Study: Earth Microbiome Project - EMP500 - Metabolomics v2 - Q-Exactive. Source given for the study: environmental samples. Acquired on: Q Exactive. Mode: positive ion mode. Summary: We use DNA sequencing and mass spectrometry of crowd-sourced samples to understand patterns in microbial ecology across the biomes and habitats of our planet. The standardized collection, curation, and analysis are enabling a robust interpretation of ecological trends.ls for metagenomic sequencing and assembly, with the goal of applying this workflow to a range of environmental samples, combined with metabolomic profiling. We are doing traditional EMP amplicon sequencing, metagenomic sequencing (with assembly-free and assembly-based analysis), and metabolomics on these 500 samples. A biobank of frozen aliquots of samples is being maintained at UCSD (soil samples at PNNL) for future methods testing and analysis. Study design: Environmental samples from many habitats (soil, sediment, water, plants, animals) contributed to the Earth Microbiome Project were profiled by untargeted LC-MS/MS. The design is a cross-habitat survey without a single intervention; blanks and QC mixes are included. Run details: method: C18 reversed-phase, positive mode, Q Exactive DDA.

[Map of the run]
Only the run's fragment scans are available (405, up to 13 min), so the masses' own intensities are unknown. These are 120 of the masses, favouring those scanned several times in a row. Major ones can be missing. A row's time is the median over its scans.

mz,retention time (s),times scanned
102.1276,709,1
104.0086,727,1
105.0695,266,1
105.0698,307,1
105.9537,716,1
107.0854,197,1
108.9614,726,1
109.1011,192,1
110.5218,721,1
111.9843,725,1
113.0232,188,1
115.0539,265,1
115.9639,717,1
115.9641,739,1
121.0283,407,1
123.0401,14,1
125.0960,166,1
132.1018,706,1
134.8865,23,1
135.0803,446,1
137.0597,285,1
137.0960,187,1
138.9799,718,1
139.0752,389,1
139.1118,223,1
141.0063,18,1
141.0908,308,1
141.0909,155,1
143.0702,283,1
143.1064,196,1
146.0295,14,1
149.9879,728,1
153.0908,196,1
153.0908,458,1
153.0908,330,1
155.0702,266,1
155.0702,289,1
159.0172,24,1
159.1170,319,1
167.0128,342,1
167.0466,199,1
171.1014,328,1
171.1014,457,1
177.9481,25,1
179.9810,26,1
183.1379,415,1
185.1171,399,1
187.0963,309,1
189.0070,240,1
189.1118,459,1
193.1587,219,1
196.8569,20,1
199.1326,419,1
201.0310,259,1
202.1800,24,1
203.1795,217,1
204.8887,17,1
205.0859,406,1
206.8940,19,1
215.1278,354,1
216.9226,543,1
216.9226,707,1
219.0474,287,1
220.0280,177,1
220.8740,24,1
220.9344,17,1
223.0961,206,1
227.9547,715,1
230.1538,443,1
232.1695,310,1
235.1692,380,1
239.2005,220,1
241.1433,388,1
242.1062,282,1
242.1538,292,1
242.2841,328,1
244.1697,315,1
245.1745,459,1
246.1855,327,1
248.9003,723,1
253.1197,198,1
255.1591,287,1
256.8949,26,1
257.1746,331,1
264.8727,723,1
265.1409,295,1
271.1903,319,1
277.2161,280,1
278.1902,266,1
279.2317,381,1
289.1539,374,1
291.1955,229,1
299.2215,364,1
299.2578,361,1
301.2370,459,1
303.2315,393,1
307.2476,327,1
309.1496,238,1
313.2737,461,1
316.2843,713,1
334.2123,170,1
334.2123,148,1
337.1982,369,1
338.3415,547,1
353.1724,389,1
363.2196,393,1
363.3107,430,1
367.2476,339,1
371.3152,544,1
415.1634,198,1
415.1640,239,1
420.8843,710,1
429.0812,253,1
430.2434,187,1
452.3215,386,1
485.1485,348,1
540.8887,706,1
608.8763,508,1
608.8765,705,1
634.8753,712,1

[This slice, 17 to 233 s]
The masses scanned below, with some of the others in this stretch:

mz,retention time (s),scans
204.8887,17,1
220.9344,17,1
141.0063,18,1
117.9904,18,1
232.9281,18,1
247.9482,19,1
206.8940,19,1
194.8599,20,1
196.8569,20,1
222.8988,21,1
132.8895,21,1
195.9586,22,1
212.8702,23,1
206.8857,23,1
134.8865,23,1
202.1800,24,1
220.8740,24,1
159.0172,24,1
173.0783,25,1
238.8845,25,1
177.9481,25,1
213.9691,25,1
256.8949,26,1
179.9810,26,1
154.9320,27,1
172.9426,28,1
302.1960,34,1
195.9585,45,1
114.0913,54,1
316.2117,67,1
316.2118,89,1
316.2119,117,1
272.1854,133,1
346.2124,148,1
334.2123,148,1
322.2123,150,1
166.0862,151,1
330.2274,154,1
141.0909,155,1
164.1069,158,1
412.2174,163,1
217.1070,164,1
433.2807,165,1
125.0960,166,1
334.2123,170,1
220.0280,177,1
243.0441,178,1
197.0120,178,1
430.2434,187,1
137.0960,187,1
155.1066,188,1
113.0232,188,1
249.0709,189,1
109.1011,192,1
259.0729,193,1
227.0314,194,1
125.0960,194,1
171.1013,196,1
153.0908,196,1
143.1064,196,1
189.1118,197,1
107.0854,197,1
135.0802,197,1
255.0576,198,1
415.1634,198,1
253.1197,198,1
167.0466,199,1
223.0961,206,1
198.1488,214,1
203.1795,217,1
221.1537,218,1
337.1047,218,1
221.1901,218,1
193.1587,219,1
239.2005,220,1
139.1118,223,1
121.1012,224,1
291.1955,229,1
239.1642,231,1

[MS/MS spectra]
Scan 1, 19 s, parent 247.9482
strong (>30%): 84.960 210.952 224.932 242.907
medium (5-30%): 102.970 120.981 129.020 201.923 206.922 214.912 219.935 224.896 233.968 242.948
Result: Reads as inorganic or metal-containing ion. Estimated probability 0.80.

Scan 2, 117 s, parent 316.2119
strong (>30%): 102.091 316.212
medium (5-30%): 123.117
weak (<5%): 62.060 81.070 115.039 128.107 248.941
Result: Ion C16H30NO5+, likely [M+H]+ of C16H29NO5; structure open. Estimated probability 0.90.
Fragment ions:
81.070 C6H9+
102.091 C5H12NO+
115.039 C5H7O3+
123.117 C9H15+
316.212 precursor
Possible structures for C16H29NO5 [M+H]+ (probability):
COC(=O)CCC(=O)OCCN1C(C)(C)CC(O)CC1(C)C 11%
CC1(C)CC(OC(=O)CCCC(=O)O)CC(C)(C)N1CCO (in silico) 3%
COC(=O)CCC(=O)OC1CC(C)(C)N(CCO)C(C)(C)C1 (in silico) 3%
something else 83%

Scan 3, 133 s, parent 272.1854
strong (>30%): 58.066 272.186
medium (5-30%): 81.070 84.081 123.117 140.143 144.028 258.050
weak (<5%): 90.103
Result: Ion C14H26NO4+, likely [M+H]+ of C14H25NO4; structure open. Estimated probability 0.97.
Fragment ions:
58.066 C3H8N+
81.070 C6H9+
84.081 C5H10N+
123.117 C9H15+
140.143 C9H18N+
272.186 precursor
Possible structures for C14H25NO4 [M+H]+ (probability):
COC(=O)CCC(=O)OC1CC(C)(C)NC(C)(C)C1 25%
CC1(C)CC(OC(=O)CCCC(=O)O)CC(C)(C)N1 23%
CC(CC(=O)OC1CC(C)(C)NC(C)(C)C1)C(=O)O 4%
something else 48%

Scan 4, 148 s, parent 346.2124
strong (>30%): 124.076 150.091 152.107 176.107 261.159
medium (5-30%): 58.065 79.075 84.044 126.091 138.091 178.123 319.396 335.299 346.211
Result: Ion formula probably C19H28N3O3+. Estimated probability 0.60.
Fragment ions:
58.065 C3H8N+
84.044 C4H6NO+
124.076 C7H10NO+
126.091 C7H12NO+
138.091 C8H12NO+
150.091 C9H12NO+
152.107 C9H14NO+
176.107 C11H14NO+
178.123 C11H16NO+
261.159 C15H21N2O2+ (C4H7NO lost)
346.211 precursor

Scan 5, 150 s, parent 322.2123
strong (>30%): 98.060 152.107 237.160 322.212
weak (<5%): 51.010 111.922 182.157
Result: Ion C17H28N3O3+, likely [M+H]+ of C17H27N3O3; structure open. Estimated probability 0.73.
Fragment ions:
98.060 C5H8NO+
152.107 C9H14NO+
237.160 C13H21N2O2+ (C4H7NO lost)
322.212 precursor

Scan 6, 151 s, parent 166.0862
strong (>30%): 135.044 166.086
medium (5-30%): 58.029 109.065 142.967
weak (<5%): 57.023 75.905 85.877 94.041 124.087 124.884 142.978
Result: Ion C9H12NO2+, likely [M+H]+ of C9H11NO2; structure open. Estimated probability 0.96.
Fragment ions:
58.029 C2H4NO+
109.065 C7H9O+ (C2H3NO lost)
135.044 C8H7O2+ (CH5N lost)
166.086 precursor
Possible structures for C9H11NO2 [M+H]+ (probability):
4-methoxy-N-methylbenzamide, CNC(=O)c1ccc(OC)cc1 36%
3-methoxy-N-methylbenzamide, CNC(=O)c1cccc(OC)c1 8%
something else 56%

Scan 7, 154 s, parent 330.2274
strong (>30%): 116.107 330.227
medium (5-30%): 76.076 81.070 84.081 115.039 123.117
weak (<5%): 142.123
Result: Ion C17H32NO5+, likely [M+H]+ of C17H31NO5; structure open. Estimated probability 0.97. Likely class: Fatty Acyls.
Fragment ions:
76.076 C3H10NO+
81.070 C6H9+
84.081 C5H10N+
115.039 C5H7O3+
116.107 C6H14NO+
123.117 C9H15+
330.227 precursor
Possible structures for C17H31NO5 [M+H]+ (probability):
COCCN1C(C)(C)CC(OC(=O)CCCC(=O)O)CC1(C)C (in silico) 9%
COCCN1C(C)(C)CC(OC(=O)CCC(=O)OC)CC1(C)C (in silico) 6%
something else 85%

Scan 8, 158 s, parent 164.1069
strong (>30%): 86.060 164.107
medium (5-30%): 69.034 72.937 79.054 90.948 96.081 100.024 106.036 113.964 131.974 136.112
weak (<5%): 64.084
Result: The ion is C10H14NO+. Estimated probability 0.99.
Fragment ions:
69.034 C4H5O+ (C6H9N lost)
79.054 C6H7+ (C4H7NO lost)
86.060 C4H8NO+ (C6H6 lost)
96.081 C6H10N+ (C4H4O lost)
136.112 C9H14N+ (CO lost)
164.107 precursor

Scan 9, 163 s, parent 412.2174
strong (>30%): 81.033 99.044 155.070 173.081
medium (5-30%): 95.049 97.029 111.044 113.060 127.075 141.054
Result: Ion C17H34NO10+, likely [M+NH4]+ of C17H30O10; structure open. Estimated probability 0.86.
Fragment ions:
81.033 C5H5O+
95.049 C6H7O+
97.029 C5H5O2+
99.044 C5H7O2+
111.044 C6H7O2+
113.060 C6H9O2+
127.075 C7H11O2+
141.054 C7H9O3+
155.070 C8H11O3+
173.081 C8H13O4+

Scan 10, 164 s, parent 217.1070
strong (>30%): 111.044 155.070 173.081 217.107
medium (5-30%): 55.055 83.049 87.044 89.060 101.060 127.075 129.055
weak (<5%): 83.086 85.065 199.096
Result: The ion is C10H17O5+. Estimated probability 0.99.
Fragment ions:
55.055 C4H7+
83.049 C5H7O+
85.065 C5H9O+
87.044 C4H7O2+
89.060 C4H9O2+
101.060 C5H9O2+
111.044 C6H7O2+
127.075 C7H11O2+ (C3H6O3 lost)
129.055 C6H9O3+ (C4H8O2 lost)
155.070 C8H11O3+ (C2H6O2 lost)
173.081 C8H13O4+ (C2H4O lost)
199.096 C10H15O4+ (H2O lost)
217.107 precursor

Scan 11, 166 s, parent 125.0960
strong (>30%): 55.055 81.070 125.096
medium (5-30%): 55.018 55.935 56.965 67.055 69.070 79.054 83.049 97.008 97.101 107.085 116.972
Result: The ion is C8H13O+. Estimated probability 1.00.
Fragment ions:
55.018 C3H3O+ (C5H10 lost)
55.055 C4H7+ (C4H6O lost)
67.055 C5H7+ (C3H6O lost)
69.070 C5H9+ (C3H4O lost)
79.054 C6H7+ (C2H6O lost)
81.070 C6H9+ (C2H4O lost)
83.049 C5H7O+ (C3H6 lost)
97.101 C7H13+ (CO lost)
107.085 C8H11+ (H2O lost)
125.096 precursor

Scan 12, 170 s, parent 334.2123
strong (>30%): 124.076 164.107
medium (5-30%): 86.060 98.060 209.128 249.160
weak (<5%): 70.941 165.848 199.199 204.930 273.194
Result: Ion C18H28N3O3+, likely [M+H]+ of C18H27N3O3; structure open. Estimated probability 0.92.
Fragment ions:
86.060 C4H8NO+
98.060 C5H8NO+
124.076 C7H10NO+
164.107 C10H14NO+
209.128 C11H17N2O2+
249.160 C14H21N2O2+ (C4H7NO lost)
Possible structures for C18H27N3O3 [M+H]+ (probability):
O=C1CCCN1C=CCC(CCN1CCCC1=O)N1CCCC1=O (in silico) 7%
O=C1CCCN1C1CC(N2CCCC2=O)CC(N2CCCC2=O)C1 (in silico) 3%
something else 90%

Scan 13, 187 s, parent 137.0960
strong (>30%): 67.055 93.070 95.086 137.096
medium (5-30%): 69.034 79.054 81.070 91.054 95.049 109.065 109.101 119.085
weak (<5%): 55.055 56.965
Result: The ion is C9H13O+. Estimated probability 1.00.
Fragment ions:
55.055 C4H7+ (C5H6O lost)
67.055 C5H7+ (C4H6O lost)
69.034 C4H5O+ (C5H8 lost)
79.054 C6H7+ (C3H6O lost)
81.070 C6H9+ (C3H4O lost)
91.054 C7H7+ (C2H6O lost)
93.070 C7H9+ (C2H4O lost)
95.049 C6H7O+ (C3H6 lost)
95.086 C7H11+ (C2H2O lost)
109.065 C7H9O+ (C2H4 lost)
109.101 C8H13+ (CO lost)
119.085 C9H11+ (H2O lost)
137.096 precursor

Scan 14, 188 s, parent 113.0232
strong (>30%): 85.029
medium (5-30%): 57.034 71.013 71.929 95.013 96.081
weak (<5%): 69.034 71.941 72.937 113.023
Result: The ion is C5H5O3+. Estimated probability 0.99.
Fragment ions:
57.034 C3H5O+ (C2O2 lost)
71.013 C3H3O2+ (C2H2O lost)
85.029 C4H5O2+ (CO lost)
95.013 C5H3O2+ (H2O lost)
113.023 precursor

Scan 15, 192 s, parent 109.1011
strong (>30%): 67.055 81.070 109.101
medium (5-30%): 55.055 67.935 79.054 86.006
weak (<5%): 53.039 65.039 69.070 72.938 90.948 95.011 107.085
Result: The ion is C8H13+. Estimated probability 1.00.
Fragment ions:
55.055 C4H7+ (C4H6 lost)
67.055 C5H7+ (C3H6 lost)
79.054 C6H7+ (C2H6 lost)
81.070 C6H9+ (C2H4 lost)
109.101 precursor

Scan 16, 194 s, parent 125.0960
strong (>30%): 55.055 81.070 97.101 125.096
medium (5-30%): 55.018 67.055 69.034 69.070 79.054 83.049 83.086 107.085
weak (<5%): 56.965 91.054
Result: The ion is C8H13O+. Estimated probability 1.00.
Fragment ions:
55.018 C3H3O+ (C5H10 lost)
55.055 C4H7+ (C4H6O lost)
67.055 C5H7+ (C3H6O lost)
69.034 C4H5O+ (C4H8 lost)
69.070 C5H9+ (C3H4O lost)
79.054 C6H7+ (C2H6O lost)
81.070 C6H9+ (C2H4O lost)
83.049 C5H7O+ (C3H6 lost)
83.086 C6H11+ (C2H2O lost)
91.054 C7H7+
97.101 C7H13+ (CO lost)
107.085 C8H11+ (H2O lost)
125.096 precursor

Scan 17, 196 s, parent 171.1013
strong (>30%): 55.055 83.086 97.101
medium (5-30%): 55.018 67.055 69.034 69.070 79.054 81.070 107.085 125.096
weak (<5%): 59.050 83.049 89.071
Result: The ion is C9H15O3+. Estimated probability 1.00. Likely class: Lactones.
Fragment ions:
55.018 C3H3O+
55.055 C4H7+
67.055 C5H7+
69.034 C4H5O+
69.070 C5H9+
79.054 C6H7+ (C3H8O3 lost)
81.070 C6H9+ (C3H6O3 lost)
83.049 C5H7O+ (C4H8O2 lost)
83.086 C6H11+ (C3H4O3 lost)
97.101 C7H13+ (C2H2O3 lost)
107.085 C8H11+ (CH2O2 + H2O lost)
125.096 C8H13O+ (CH2O2 lost)

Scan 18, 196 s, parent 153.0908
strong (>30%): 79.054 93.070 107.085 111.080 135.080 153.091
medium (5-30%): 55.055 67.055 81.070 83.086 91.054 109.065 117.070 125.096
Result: The ion is C9H13O2+. Estimated probability 1.00.
Fragment ions:
55.055 C4H7+ (C5H6O2 lost)
67.055 C5H7+ (C4H6O2 lost)
79.054 C6H7+ (C3H6O2 lost)
81.070 C6H9+ (C3H4O2 lost)
83.086 C6H11+ (C3H2O2 lost)
91.054 C7H7+ (C2H6O2 lost)
93.070 C7H9+ (C2H4O2 lost)
107.085 C8H11+ (CH2O2 lost)
109.065 C7H9O+ (C2H4O lost)
111.080 C7H11O+ (C2H2O lost)
117.070 C9H9+ (2 H2O lost)
125.096 C8H13O+ (CO lost)
135.080 C9H11O+ (H2O lost)
153.091 precursor

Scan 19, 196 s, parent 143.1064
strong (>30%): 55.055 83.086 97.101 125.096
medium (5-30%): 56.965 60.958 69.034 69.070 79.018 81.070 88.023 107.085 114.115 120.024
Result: [M+H]+ of C8H14O2; a weak lead is gamma-Octanolactone, CCCCC1CCC(=O)O1 or something close to it. Estimated probability 0.66. Likely class: Lactones.
Fragment ions:
55.055 C4H7+ (C4H8O2 lost)
69.034 C4H5O+ (C4H10O lost)
69.070 C5H9+ (C3H6O2 lost)
81.070 C6H9+ (C2H6O2 lost)
83.086 C6H11+ (C2H4O2 lost)
97.101 C7H13+ (CH2O2 lost)
107.085 C8H11+ (2 H2O lost)
125.096 C8H13O+ (H2O lost)
Possible structures for C8H14O2 [M+H]+ (probability):
gamma-Octanolactone, CCCCC1CCC(=O)O1 24%
CCCC1CCCC(=O)O1 17%
something else 59%

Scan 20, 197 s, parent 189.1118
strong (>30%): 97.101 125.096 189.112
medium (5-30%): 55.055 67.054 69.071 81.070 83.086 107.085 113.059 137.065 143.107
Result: Ion C9H17O4+, likely [M+H]+ of C9H16O4; structure open. Estimated probability 0.96. Likely class: Fatty Acyls.
Fragment ions:
55.055 C4H7+
67.054 C5H7+
69.071 C5H9+
81.070 C6H9+
83.086 C6H11+
97.101 C7H13+ (C2H4O4 lost)
107.085 C8H11+
113.059 C6H9O2+ (C3H8O2 lost)
125.096 C8H13O+ (CH2O2 + H2O lost)
143.107 C8H15O2+ (CH2O2 lost)
189.112 precursor
Possible structures for C9H16O4 [M+H]+ (probability):
Azelaic acid, O=C(O)CCCCCCCC(=O)O 25%
3-ethylheptanedioic acid, CCC(CCCC(=O)O)CC(=O)O 3%
3,4-dimethylheptanedioic acid, CC(CCC(=O)O)C(C)CC(=O)O 3%
something else 69%

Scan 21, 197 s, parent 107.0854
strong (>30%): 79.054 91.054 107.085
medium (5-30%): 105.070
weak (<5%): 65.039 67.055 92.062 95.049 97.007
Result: The ion is C8H11+. Estimated probability 1.00.
Fragment ions:
65.039 C5H5+ (C3H6 lost)
67.055 C5H7+ (C3H4 lost)
79.054 C6H7+ (C2H4 lost)
91.054 C7H7+ (CH4 lost)
107.085 precursor

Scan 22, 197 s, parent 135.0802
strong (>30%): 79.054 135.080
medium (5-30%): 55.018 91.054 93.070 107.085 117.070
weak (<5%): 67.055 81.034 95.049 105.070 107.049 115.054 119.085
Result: The ion is C9H11O+. Estimated probability 1.00.
Fragment ions:
55.018 C3H3O+ (C6H8 lost)
67.055 C5H7+ (C4H4O lost)
79.054 C6H7+ (C3H4O lost)
91.054 C7H7+ (C2H4O lost)
93.070 C7H9+ (C2H2O lost)
105.070 C8H9+ (CH2O lost)
107.049 C7H7O+ (C2H4 lost)
107.085 C8H11+ (CO lost)
117.070 C9H9+ (H2O lost)
135.080 precursor

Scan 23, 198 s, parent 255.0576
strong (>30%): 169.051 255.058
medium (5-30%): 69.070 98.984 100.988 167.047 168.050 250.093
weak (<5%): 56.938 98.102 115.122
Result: Unassigned.

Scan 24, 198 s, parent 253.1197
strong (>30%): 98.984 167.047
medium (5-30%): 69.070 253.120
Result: Ion formula probably C10H22O5P+. Estimated probability 0.71. Likely class: Organic phosphoric acids and derivatives.
Fragment ions:
69.070 C5H9+
98.984 H4O4P+
167.047 C5H12O4P+ (C5H10O lost)
253.120 precursor
Possible structures for C10H21O5P [M+H]+ (probability):
CC(C)(CO)COP1(=O)OCC(C)(C)CO1 (in silico) 14%
CCC(OP1(=O)OCC(C)(C)CO1)C(C)O 7%
something else 79%

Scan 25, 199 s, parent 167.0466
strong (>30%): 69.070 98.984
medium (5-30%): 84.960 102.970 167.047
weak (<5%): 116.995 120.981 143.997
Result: The ion is C5H12O4P+. Estimated probability 0.97. Likely class: Organic phosphoric acids and derivatives. This scan alone may not settle the call.
Fragment ions:
69.070 C5H9+ (H3PO4 lost)
98.984 H4O4P+ (C5H8 lost)
167.047 precursor
Possible structures for C5H11O4P [M+H]+ (probability):
CC1(C)COP(=O)(O)OC1 10%
something else 90%

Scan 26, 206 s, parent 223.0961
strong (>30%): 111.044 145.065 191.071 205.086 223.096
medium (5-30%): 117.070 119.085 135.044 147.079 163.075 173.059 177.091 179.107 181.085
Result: Ion C12H15O4+, likely [M+H]+ of C12H14O4; structure open. Estimated probability 0.92.
Fragment ions:
111.044 C6H7O2+
117.070 C9H9+
119.085 C9H11+
135.044 C8H7O2+ (C4H8O2 lost)
145.065 C10H9O+ (C2H6O3 lost)
163.075 C10H11O2+ (C2H4O2 lost)
173.059 C11H9O2+
177.091 C11H13O2+ (CH2O2 lost)
179.107 C11H15O2+ (CO2 lost)
181.085 C10H13O3+ (C2H2O lost)
191.071 C11H11O3+ (CH4O lost)
205.086 C12H13O3+ (H2O lost)
223.096 precursor

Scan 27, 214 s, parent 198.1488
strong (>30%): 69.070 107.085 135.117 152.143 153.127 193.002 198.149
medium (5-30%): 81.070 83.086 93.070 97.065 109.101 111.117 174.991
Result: The ion is C11H20NO2+. Estimated probability 1.00.
Fragment ions:
69.070 C5H9+
81.070 C6H9+
83.086 C6H11+
93.070 C7H9+
97.065 C6H9O+
107.085 C8H11+ (C3H9NO2 lost)
109.101 C8H13+ (C3H7NO2 lost)
111.117 C8H15+ (C3H5NO2 lost)
135.117 C10H15+ (CH5NO2 lost)
152.143 C10H18N+ (CH2O2 lost)
153.127 C10H17O+ (CH3NO lost)
198.149 precursor
Possible structures for C11H19NO2 [M+H]+ (probability):
azacyclododecane-2,12-dione, O=C1CCCCCCCCCC(=O)N1 11%
something else 89%

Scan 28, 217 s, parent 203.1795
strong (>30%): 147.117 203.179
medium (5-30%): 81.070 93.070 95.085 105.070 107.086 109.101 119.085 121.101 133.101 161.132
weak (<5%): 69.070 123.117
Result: The ion is C15H23+. Estimated probability 1.00.
Fragment ions:
69.070 C5H9+
81.070 C6H9+
93.070 C7H9+
95.085 C7H11+
105.070 C8H9+ (C7H14 lost)
107.086 C8H11+ (C7H12 lost)
109.101 C8H13+ (C7H10 lost)
119.085 C9H11+ (C6H12 lost)
121.101 C9H13+ (C6H10 lost)
123.117 C9H15+ (C6H8 lost)
133.101 C10H13+ (C5H10 lost)
147.117 C11H15+ (C4H8 lost)
161.132 C12H17+ (C3H6 lost)
203.179 precursor

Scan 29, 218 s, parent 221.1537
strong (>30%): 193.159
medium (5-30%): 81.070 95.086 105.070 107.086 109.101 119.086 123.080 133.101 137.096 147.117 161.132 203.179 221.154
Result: The ion is C14H21O2+. Estimated probability 1.00.
Fragment ions:
81.070 C6H9+
95.086 C7H11+
105.070 C8H9+
107.086 C8H11+
109.101 C8H13+
119.086 C9H11+
123.080 C8H11O+ (C6H10O lost)
133.101 C10H13+ (C4H8O2 lost)
137.096 C9H13O+ (C5H8O lost)
147.117 C11H15+ (C3H6O2 lost)
161.132 C12H17+ (C2H4O2 lost)
193.159 C13H21O+ (CO lost)
221.154 precursor

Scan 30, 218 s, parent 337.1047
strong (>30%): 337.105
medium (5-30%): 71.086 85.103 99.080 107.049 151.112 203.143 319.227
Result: Ion formula probably C18H18NaO5+. Another ion of the same compound would help confirm this. Estimated probability 0.82.
Fragment ions:
71.086 C5H11+
99.080 C6H11O+
107.049 C7H7O+
151.112 C10H15O+
337.105 precursor

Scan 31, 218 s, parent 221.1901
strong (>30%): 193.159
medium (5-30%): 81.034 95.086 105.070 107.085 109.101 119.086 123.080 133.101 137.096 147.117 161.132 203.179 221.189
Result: The ion is C15H25O+. Estimated probability 1.00.
Fragment ions:
81.034 C5H5O+
95.086 C7H11+
105.070 C8H9+
107.085 C8H11+
109.101 C8H13+
119.086 C9H11+
123.080 C8H11O+ (C7H14 lost)
133.101 C10H13+ (C5H12O lost)
137.096 C9H13O+ (C6H12 lost)
147.117 C11H15+ (C4H10O lost)
161.132 C12H17+ (C3H8O lost)
193.159 C13H21O+ (C2H4 lost)
203.179 C15H23+ (H2O lost)
221.189 precursor

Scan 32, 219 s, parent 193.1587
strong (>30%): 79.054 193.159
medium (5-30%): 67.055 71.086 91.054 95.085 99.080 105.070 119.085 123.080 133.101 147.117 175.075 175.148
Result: The ion is C13H21O+. Estimated probability 1.00.
Fragment ions:
67.055 C5H7+
71.086 C5H11+
79.054 C6H7+
91.054 C7H7+
95.085 C7H11+ (C6H10O lost)
99.080 C6H11O+ (C7H10 lost)
105.070 C8H9+ (C5H12O lost)
119.085 C9H11+ (C4H10O lost)
123.080 C8H11O+ (C5H10 lost)
133.101 C10H13+ (C3H8O lost)
147.117 C11H15+ (C2H6O lost)
175.148 C13H19+ (H2O lost)
193.159 precursor

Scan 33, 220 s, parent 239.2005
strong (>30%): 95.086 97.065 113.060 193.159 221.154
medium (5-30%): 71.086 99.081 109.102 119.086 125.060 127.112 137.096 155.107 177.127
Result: Ion formula probably C15H27O2+. Estimated probability 0.82.
Fragment ions:
71.086 C5H11+
95.086 C7H11+
97.065 C6H9O+
99.081 C6H11O+
109.102 C8H13+
113.060 C6H9O2+
119.086 C9H11+
125.060 C7H9O2+
127.112 C8H15O+
137.096 C9H13O+
155.107 C9H15O2+ (C6H12 lost)
177.127 C12H17O+
193.159 C13H21O+ (C2H6O lost)

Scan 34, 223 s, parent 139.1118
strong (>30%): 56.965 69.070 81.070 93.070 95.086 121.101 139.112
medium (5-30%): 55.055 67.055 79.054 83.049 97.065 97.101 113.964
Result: The ion is C9H15O+. Estimated probability 1.00.
Fragment ions:
55.055 C4H7+ (C5H8O lost)
67.055 C5H7+ (C4H8O lost)
69.070 C5H9+ (C4H6O lost)
79.054 C6H7+ (C3H8O lost)
81.070 C6H9+ (C3H6O lost)
83.049 C5H7O+ (C4H8 lost)
93.070 C7H9+ (C2H6O lost)
95.086 C7H11+ (C2H4O lost)
97.065 C6H9O+ (C3H6 lost)
97.101 C7H13+ (C2H2O lost)
121.101 C9H13+ (H2O lost)
139.112 precursor
Possible structures (probability):
Trans,cis-2,6-Nonadienal, CCC=CCCC=CC=O as [M+H]+ 10%
4-Hydroxynonenal, CCCCCC(O)C=CC=O as [M+H-H2O]+ 5%
2-prop-2-enylcyclohexan-1-one, C=CCC1CCCCC1=O as [M+H]+ 3%
something else 82%

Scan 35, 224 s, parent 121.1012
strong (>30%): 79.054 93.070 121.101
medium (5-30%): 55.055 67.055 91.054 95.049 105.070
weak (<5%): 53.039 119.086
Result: The ion is C9H13+. Estimated probability 1.00.
Fragment ions:
55.055 C4H7+ (C5H6 lost)
67.055 C5H7+ (C4H6 lost)
79.054 C6H7+ (C3H6 lost)
91.054 C7H7+ (C2H6 lost)
93.070 C7H9+ (C2H4 lost)
105.070 C8H9+ (CH4 lost)
121.101 precursor

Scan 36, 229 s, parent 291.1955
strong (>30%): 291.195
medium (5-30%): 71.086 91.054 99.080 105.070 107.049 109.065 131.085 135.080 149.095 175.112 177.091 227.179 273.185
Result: The ion is C18H27O3+. Estimated probability 0.99.
Fragment ions:
71.086 C5H11+
91.054 C7H7+
99.080 C6H11O+
105.070 C8H9+
107.049 C7H7O+
109.065 C7H9O+
131.085 C10H11+
135.080 C9H11O+
149.095 C10H13O+
175.112 C12H15O+
177.091 C11H13O2+
227.179 C17H23+ (CH2O2 + H2O lost)
273.185 C18H25O2+ (H2O lost)
291.195 precursor

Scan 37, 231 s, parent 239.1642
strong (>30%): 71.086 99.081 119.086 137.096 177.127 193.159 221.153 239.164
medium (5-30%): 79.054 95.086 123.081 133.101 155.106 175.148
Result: The ion is C14H23O3+. Estimated probability 1.00.
Fragment ions:
71.086 C5H11+
79.054 C6H7+
95.086 C7H11+
99.081 C6H11O+
119.086 C9H11+
123.081 C8H11O+
133.101 C10H13+
137.096 C9H13O+
155.106 C9H15O2+ (C5H8O lost)
175.148 C13H19+ (CH2O2 + H2O lost)
177.127 C12H17O+ (C2H6O2 lost)
193.159 C13H21O+ (CH2O2 lost)
221.153 C14H21O2+ (H2O lost)
239.164 precursor

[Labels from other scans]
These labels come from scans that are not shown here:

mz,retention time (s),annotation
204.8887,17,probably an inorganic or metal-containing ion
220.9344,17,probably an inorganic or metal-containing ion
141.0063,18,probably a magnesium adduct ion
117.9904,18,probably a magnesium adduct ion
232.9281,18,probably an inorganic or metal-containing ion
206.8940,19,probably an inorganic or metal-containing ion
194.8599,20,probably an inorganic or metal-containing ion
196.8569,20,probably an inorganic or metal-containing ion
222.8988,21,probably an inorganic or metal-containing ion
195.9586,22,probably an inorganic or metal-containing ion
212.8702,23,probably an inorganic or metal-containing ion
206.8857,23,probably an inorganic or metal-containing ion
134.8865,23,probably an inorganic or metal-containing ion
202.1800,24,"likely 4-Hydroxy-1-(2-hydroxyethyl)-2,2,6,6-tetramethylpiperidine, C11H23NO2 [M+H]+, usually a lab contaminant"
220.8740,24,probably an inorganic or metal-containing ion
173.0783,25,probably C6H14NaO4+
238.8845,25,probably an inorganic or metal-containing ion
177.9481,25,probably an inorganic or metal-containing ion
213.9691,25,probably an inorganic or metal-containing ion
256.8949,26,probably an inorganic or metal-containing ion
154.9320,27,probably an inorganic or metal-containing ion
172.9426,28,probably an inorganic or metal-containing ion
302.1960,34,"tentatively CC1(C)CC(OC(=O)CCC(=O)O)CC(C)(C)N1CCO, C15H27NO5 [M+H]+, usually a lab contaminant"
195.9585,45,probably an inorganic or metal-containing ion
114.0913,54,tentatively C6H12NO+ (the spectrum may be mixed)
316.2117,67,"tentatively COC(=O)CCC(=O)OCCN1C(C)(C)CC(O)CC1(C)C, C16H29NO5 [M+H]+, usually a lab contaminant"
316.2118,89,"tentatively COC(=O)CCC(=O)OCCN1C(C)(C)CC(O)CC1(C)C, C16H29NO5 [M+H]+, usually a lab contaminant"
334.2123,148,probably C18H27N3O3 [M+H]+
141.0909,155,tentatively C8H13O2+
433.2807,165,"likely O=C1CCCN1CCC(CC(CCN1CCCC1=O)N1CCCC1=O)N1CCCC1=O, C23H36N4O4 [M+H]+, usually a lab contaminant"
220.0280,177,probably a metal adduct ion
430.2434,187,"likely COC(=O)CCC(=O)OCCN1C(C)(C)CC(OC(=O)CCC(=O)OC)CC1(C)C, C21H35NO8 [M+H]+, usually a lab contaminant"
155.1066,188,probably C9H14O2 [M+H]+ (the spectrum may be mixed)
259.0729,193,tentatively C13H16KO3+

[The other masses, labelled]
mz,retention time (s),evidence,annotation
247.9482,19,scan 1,probably an inorganic or metal-containing ion
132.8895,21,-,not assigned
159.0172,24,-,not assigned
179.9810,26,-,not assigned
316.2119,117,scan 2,probably C16H29NO5 [M+H]+
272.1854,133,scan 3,probably C14H25NO4 [M+H]+
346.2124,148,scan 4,tentatively C19H28N3O3+
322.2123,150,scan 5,probably C17H27N3O3 [M+H]+
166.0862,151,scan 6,probably C9H11NO2 [M+H]+
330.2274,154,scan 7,probably C17H31NO5 [M+H]+
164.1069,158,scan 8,C10H14NO+
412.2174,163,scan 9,probably C17H30O10 [M+NH4]+
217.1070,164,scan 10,C10H17O5+
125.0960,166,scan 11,C8H13O+
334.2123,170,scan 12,probably C18H27N3O3 [M+H]+
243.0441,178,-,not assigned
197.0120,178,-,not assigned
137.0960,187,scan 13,C9H13O+
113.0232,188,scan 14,C5H5O3+
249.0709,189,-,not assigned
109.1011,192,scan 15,C8H13+
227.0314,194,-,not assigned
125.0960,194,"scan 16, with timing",probably [M+H-H2O]+ of the molecule that gives 143.1064 (tentatively gamma-Octanolactone or an isomer)
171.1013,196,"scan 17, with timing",probably [M+H-H2O]+ of the molecule that gives 189.1118 (C9H16O4)
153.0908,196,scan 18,C9H13O2+
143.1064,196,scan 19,"tentatively gamma-Octanolactone or an isomer, C8H14O2 [M+H]+"
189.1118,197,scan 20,probably C9H16O4 [M+H]+
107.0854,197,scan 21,C8H11+
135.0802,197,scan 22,C9H11O+
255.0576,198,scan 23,not assigned
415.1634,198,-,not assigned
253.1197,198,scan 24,tentatively C10H22O5P+
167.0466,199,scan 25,probably C5H12O4P+
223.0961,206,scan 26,probably C12H14O4 [M+H]+
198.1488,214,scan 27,C11H20NO2+
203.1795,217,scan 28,C15H23+
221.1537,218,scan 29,C14H21O2+
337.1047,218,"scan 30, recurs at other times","tentatively C18H18NaO5+ (perhaps background, or a peak's tail)"
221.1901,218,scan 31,C15H25O+
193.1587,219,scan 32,C13H21O+
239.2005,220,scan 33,tentatively C15H27O2+
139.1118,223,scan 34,C9H15O+
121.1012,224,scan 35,C9H13+
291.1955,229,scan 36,C18H27O3+
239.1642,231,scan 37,C14H23O3+

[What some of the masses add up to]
- At 196 s, 2 masses probably come from one molecule, tentatively gamma-Octanolactone or an isomer (C8H14O2): 143.1064 [M+H]+ and 125.0960 [M+H-H2O]+.
- At 197 s, 2 masses probably come from one molecule, C9H16O4: 189.1118 [M+H]+ and 171.1013 [M+H-H2O]+.